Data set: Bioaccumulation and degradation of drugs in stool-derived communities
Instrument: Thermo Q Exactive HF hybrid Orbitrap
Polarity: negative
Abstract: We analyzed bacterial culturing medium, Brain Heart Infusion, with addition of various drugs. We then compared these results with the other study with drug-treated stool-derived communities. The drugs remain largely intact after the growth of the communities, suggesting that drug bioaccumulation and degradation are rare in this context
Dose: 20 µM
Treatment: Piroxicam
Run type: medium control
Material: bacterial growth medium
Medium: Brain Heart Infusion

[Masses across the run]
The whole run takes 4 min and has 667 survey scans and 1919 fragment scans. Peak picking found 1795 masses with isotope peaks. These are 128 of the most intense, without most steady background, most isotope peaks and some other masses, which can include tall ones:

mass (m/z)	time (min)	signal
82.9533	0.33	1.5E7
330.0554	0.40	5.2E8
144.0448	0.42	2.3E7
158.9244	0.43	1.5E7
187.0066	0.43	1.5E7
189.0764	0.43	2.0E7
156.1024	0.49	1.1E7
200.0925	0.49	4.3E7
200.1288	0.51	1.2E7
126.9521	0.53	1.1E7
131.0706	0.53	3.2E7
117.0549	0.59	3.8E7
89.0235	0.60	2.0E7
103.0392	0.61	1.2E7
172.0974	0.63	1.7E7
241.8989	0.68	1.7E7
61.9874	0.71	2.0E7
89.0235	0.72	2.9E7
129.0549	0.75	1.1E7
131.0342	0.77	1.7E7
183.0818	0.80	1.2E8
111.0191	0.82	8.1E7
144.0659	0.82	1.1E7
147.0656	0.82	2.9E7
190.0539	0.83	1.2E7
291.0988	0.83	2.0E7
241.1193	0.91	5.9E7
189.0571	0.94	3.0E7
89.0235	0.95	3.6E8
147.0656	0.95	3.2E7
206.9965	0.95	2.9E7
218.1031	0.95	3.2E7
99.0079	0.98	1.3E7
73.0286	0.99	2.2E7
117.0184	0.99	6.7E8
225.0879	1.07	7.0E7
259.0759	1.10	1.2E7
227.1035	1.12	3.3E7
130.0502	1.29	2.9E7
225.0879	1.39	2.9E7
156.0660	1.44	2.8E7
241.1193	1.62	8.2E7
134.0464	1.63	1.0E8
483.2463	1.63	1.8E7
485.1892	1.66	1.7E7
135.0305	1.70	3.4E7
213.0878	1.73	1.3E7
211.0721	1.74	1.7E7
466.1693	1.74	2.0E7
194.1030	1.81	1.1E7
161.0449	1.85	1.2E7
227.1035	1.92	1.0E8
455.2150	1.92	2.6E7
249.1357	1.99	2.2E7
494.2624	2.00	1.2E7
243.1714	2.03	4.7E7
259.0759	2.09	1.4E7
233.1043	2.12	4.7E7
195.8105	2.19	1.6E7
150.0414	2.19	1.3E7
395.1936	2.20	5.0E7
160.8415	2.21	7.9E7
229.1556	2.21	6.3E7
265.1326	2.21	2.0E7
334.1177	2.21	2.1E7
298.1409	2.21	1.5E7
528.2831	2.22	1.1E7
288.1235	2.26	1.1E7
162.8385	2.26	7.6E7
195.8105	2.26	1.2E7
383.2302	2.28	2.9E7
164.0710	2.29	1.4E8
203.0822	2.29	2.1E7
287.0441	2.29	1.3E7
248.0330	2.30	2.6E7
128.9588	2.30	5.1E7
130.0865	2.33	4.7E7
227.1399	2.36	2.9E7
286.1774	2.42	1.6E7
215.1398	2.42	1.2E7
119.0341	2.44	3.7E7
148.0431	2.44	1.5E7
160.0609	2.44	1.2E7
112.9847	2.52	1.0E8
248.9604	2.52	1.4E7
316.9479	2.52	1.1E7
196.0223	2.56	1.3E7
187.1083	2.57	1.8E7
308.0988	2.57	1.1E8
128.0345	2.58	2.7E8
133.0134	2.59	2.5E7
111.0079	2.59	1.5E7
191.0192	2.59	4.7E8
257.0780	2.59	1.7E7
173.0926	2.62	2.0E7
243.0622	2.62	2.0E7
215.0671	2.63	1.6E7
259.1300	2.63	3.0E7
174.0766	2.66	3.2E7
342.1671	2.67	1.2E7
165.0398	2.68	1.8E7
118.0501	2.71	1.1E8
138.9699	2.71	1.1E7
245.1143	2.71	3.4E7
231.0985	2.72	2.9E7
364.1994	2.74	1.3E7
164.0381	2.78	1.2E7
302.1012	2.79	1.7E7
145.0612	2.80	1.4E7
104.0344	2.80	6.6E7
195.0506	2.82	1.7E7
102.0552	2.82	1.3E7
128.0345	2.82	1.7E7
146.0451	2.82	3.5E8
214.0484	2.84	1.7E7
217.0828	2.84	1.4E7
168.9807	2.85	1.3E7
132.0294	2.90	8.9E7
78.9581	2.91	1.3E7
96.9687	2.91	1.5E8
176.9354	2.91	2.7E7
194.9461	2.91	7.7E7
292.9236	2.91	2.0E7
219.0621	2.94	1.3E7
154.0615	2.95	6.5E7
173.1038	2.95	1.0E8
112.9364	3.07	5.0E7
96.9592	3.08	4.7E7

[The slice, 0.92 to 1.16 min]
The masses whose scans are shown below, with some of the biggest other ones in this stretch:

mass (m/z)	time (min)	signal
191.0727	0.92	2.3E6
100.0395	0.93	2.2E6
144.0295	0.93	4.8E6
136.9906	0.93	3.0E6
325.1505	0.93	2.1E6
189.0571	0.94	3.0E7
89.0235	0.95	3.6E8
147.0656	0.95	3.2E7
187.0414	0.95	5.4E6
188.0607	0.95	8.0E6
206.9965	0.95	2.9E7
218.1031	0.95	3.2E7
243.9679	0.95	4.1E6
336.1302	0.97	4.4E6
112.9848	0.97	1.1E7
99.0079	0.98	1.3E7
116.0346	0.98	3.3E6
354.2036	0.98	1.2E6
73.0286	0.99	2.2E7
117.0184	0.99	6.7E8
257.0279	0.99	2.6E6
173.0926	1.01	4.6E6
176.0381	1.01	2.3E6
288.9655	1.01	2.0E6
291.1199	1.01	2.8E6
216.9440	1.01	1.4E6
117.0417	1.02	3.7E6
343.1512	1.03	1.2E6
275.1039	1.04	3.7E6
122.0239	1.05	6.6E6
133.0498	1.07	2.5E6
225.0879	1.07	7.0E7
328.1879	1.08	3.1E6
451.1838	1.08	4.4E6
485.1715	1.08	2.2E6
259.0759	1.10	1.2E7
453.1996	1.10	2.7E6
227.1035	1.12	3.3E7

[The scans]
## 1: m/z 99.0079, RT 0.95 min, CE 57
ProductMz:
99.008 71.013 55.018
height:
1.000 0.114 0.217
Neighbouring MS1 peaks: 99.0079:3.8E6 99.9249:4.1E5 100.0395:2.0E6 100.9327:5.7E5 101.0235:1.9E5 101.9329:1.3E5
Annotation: Likely formula C4H4O3 ([M-H]-, ion C4H3O3-). This scan alone may not settle the call. (p = 0.79).
Ranked candidates for C4H4O3 [M-H]-:
  0.19 Succinic anhydride, O=C1CCC(=O)O1
  0.81 other
Fragment ions:
  m/z 55.018 C3H3O-
  m/z 71.013 C3H3O2-
  m/z 99.008 precursor

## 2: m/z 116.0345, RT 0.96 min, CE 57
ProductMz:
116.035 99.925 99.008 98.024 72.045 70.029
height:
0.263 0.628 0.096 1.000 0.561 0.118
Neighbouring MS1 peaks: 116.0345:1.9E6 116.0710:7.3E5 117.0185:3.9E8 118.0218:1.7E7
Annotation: Composition C4H6NO3-; not identified further. (p = 1.00). Class: Fatty Acyls.
Fragment ions:
  m/z 70.029 C3H4NO-
  m/z 72.045 C3H6NO-
  m/z 98.024 C4H4NO2-
  m/z 99.008 C4H3O3-
  m/z 116.035 precursor

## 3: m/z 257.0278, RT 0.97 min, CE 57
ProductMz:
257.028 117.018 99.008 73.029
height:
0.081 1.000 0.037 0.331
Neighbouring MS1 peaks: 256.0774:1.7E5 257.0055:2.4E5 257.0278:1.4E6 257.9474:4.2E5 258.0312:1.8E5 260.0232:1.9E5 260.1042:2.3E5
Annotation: Best ion formula, uncertain: C10H9O8-. This scan alone may not settle the call. (p = 0.69).
Fragment ions:
  m/z 73.029 C3H5O2-
  m/z 117.018 C4H5O4-
  m/z 257.028 precursor

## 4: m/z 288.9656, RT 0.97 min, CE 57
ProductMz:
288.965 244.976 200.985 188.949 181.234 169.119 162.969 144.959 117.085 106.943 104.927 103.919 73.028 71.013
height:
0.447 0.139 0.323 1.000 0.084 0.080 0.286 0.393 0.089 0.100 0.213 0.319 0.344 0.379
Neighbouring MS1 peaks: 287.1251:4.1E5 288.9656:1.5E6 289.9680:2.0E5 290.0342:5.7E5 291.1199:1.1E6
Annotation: Likely inorganic or metal-containing ion. (p = 0.80)

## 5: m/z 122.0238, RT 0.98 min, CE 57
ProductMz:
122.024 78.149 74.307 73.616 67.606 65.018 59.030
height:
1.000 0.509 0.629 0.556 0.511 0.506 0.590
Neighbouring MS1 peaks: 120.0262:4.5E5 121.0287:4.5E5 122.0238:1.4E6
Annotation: Best ion formula, uncertain: C6H4NO2-. This scan alone may not settle the call. Some main peaks are unassigned, so the spectrum may be mixed.

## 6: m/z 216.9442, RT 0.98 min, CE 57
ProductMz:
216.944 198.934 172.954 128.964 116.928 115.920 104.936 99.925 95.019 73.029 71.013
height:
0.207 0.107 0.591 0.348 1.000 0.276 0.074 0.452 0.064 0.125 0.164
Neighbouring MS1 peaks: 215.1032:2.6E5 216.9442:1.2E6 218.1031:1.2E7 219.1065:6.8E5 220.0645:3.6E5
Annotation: Likely inorganic or metal-containing ion. (p = 0.80)

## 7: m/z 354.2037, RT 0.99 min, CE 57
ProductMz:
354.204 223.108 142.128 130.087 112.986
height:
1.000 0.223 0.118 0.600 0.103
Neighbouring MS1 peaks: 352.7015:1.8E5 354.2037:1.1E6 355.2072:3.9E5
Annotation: Best ion formula, uncertain: C17H28N3O5-. This scan alone may not settle the call. (p = 0.72).
Fragment ions:
  m/z 112.986 C4HO4-
  m/z 130.087 C6H12NO2-
  m/z 223.108 C11H15N2O3-
  m/z 354.204 precursor

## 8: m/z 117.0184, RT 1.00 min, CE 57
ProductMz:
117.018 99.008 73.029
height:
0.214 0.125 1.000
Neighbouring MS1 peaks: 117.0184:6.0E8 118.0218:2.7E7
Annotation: Likely formula C4H6O4 ([M-H]-, ion C4H5O4-). (p = 0.89).
Ranked candidates for C4H6O4 [M-H]-:
  0.41 Succinic acid, O=C(O)CCC(=O)O
  0.04 Methylmalonic acid, CC(C(=O)O)C(=O)O
  0.55 other
Fragment ions:
  m/z 73.029 C3H5O2-
  m/z 99.008 C4H3O3-
  m/z 117.018 precursor

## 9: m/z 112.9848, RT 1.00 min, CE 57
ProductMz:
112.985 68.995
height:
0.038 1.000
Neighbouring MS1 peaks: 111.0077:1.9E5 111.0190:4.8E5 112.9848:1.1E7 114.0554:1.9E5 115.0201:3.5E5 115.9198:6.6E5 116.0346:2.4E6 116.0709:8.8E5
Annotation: Likely Trifluoroacetic acid, O=C(O)C(F)(F)F (C2HF3O2, [M-H]-). (p = 0.77). Class: Carboxylic acids and derivatives. This scan alone may not settle the call.
Ranked candidates for C2HF3O2 [M-H]-:
  0.77 Trifluoroacetic acid, O=C(O)C(F)(F)F
  0.23 other
Fragment ions:
  m/z 68.995 CF3-
  m/z 112.985 precursor

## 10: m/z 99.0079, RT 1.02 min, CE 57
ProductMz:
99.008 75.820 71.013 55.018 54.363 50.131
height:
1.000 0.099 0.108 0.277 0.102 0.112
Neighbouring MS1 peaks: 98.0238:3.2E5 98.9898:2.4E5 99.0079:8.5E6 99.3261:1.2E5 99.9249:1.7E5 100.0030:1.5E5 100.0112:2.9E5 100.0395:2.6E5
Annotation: Comes out with scan 8, which has this ion among its fragments, so it may be a piece broken off in the ion source. From this scan alone: Likely formula C4H4O3 ([M-H]-, ion C4H3O3-). This scan alone may not settle the call. (p = 0.90).
Ranked candidates for C4H4O3 [M-H]-:
  0.34 Succinic anhydride, O=C1CCC(=O)O1
  0.12 2-hydroxybuta-2,3-dienoic acid, C=C=C(O)C(=O)O
  0.05 4-oxobut-3-enoic acid, O=C=CCC(=O)O
  0.49 other
Fragment ions:
  m/z 55.018 C3H3O-
  m/z 71.013 C3H3O2-
  m/z 99.008 precursor

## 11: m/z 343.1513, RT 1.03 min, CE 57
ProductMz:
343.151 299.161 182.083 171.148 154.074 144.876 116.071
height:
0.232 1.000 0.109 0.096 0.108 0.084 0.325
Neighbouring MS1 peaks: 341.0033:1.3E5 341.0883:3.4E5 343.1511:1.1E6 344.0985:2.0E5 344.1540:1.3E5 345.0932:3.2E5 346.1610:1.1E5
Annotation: Best ion formula, uncertain: C15H23N2O7-. (p = 0.71).
Fragment ions:
  m/z 116.071 C5H10NO2-
  m/z 171.148 C9H19N2O-
  m/z 299.161 C14H23N2O5-
  m/z 343.151 precursor

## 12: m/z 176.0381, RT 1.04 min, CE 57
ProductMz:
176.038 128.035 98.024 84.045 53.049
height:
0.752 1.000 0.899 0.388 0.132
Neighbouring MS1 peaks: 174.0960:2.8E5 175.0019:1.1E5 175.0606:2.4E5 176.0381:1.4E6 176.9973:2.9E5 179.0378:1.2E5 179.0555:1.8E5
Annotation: Likely N-formyl-l-methionine, CSCCC(NC=O)C(=O)O (C6H11NO3S, [M-H]-). (p = 0.74). Class: Carboxylic acids and derivatives.
Ranked candidates for C6H11NO3S [M-H]-:
  0.74 N-formyl-l-methionine, CSCCC(NC=O)C(=O)O
  0.26 other
Fragment ions:
  m/z 84.045 C4H6NO-
  m/z 98.024 C4H4NO2-
  m/z 128.035 C5H6NO3-
  m/z 176.038 precursor

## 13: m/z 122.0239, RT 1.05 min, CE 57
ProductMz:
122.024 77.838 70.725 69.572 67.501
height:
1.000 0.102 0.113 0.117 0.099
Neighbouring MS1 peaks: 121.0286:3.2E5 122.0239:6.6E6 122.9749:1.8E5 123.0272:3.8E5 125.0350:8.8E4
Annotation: Best ion formula, uncertain: C6H4NO2-. This scan alone may not settle the call.

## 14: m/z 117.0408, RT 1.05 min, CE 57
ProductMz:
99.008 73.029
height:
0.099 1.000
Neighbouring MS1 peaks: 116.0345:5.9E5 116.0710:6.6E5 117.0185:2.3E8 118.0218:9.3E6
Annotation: Best ion formula, uncertain: C2H5N4O2-. This scan alone may not settle the call. (p = 0.74) The spectrum may be mixed.
Ranked candidates for C2H6N4O2 [M-H]-:
  0.18 Biurea, NC(=O)NNC(N)=O
  0.82 other

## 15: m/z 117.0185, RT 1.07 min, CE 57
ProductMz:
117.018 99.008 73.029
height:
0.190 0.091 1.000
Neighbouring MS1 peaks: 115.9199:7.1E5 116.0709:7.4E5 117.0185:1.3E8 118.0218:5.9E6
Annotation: Likely Succinic acid, O=C(O)CCC(=O)O (C4H6O4, [M-H]-). (p = 0.72).
Ranked candidates for C4H6O4 [M-H]-:
  0.72 Succinic acid, O=C(O)CCC(=O)O
  0.28 other
Fragment ions:
  m/z 73.029 C3H5O2-
  m/z 99.008 C4H3O3-
  m/z 117.018 precursor

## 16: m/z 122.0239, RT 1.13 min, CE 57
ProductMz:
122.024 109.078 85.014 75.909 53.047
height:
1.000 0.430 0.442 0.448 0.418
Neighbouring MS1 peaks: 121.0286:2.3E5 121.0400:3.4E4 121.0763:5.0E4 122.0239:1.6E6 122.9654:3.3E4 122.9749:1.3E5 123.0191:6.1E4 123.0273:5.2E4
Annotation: Best ion formula, uncertain: C6H4NO2-. This scan alone may not settle the call. Some main peaks are unassigned, so the spectrum may be mixed.

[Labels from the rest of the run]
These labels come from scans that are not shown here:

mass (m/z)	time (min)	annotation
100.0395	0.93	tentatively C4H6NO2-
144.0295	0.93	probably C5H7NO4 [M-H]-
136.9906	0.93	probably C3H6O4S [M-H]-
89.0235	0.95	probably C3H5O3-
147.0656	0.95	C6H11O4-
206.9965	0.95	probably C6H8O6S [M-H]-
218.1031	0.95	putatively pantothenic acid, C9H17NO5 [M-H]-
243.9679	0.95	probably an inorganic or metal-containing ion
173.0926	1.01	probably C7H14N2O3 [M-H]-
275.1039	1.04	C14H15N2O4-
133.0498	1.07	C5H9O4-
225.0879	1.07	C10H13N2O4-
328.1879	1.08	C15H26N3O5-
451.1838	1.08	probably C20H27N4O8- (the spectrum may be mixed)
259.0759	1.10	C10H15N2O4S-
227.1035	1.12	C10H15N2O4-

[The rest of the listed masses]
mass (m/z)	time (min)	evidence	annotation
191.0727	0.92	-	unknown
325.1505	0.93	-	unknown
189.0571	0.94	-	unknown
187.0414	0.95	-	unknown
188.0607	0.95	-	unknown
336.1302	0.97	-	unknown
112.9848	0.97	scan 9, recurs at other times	likely Trifluoroacetic acid, C2HF3O2 [M-H]-, usually a lab contaminant (perhaps background, or a peak's tail)
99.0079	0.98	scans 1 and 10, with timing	C4H3O3-, probably an in-source fragment of the molecule that gives 117.0184 (likely Succinic acid)
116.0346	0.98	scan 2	C4H6NO3-
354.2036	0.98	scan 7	tentatively C17H28N3O5-
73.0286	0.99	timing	probably an in-source fragment of the molecule that gives 117.0184 (likely Succinic acid)
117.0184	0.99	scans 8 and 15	likely Succinic acid, C4H6O4 [M-H]-
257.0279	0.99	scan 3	tentatively C10H9O8-
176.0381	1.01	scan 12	likely N-formyl-l-methionine, C6H11NO3S [M-H]-
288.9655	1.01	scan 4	probably an inorganic or metal-containing ion
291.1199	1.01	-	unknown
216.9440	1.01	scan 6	probably an inorganic or metal-containing ion
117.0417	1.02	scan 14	tentatively C2H5N4O2- (the spectrum may be mixed)
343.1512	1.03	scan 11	tentatively C15H23N2O7-
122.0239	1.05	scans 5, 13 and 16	tentatively C6H4NO2- (the spectrum may be mixed)
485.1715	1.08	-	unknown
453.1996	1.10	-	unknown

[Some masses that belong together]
- At 0.99 min, 3 masses probably come from one molecule, likely Succinic acid (C4H6O4): 117.0184 [M-H]-, 73.0286 fragment and 99.0079 fragment.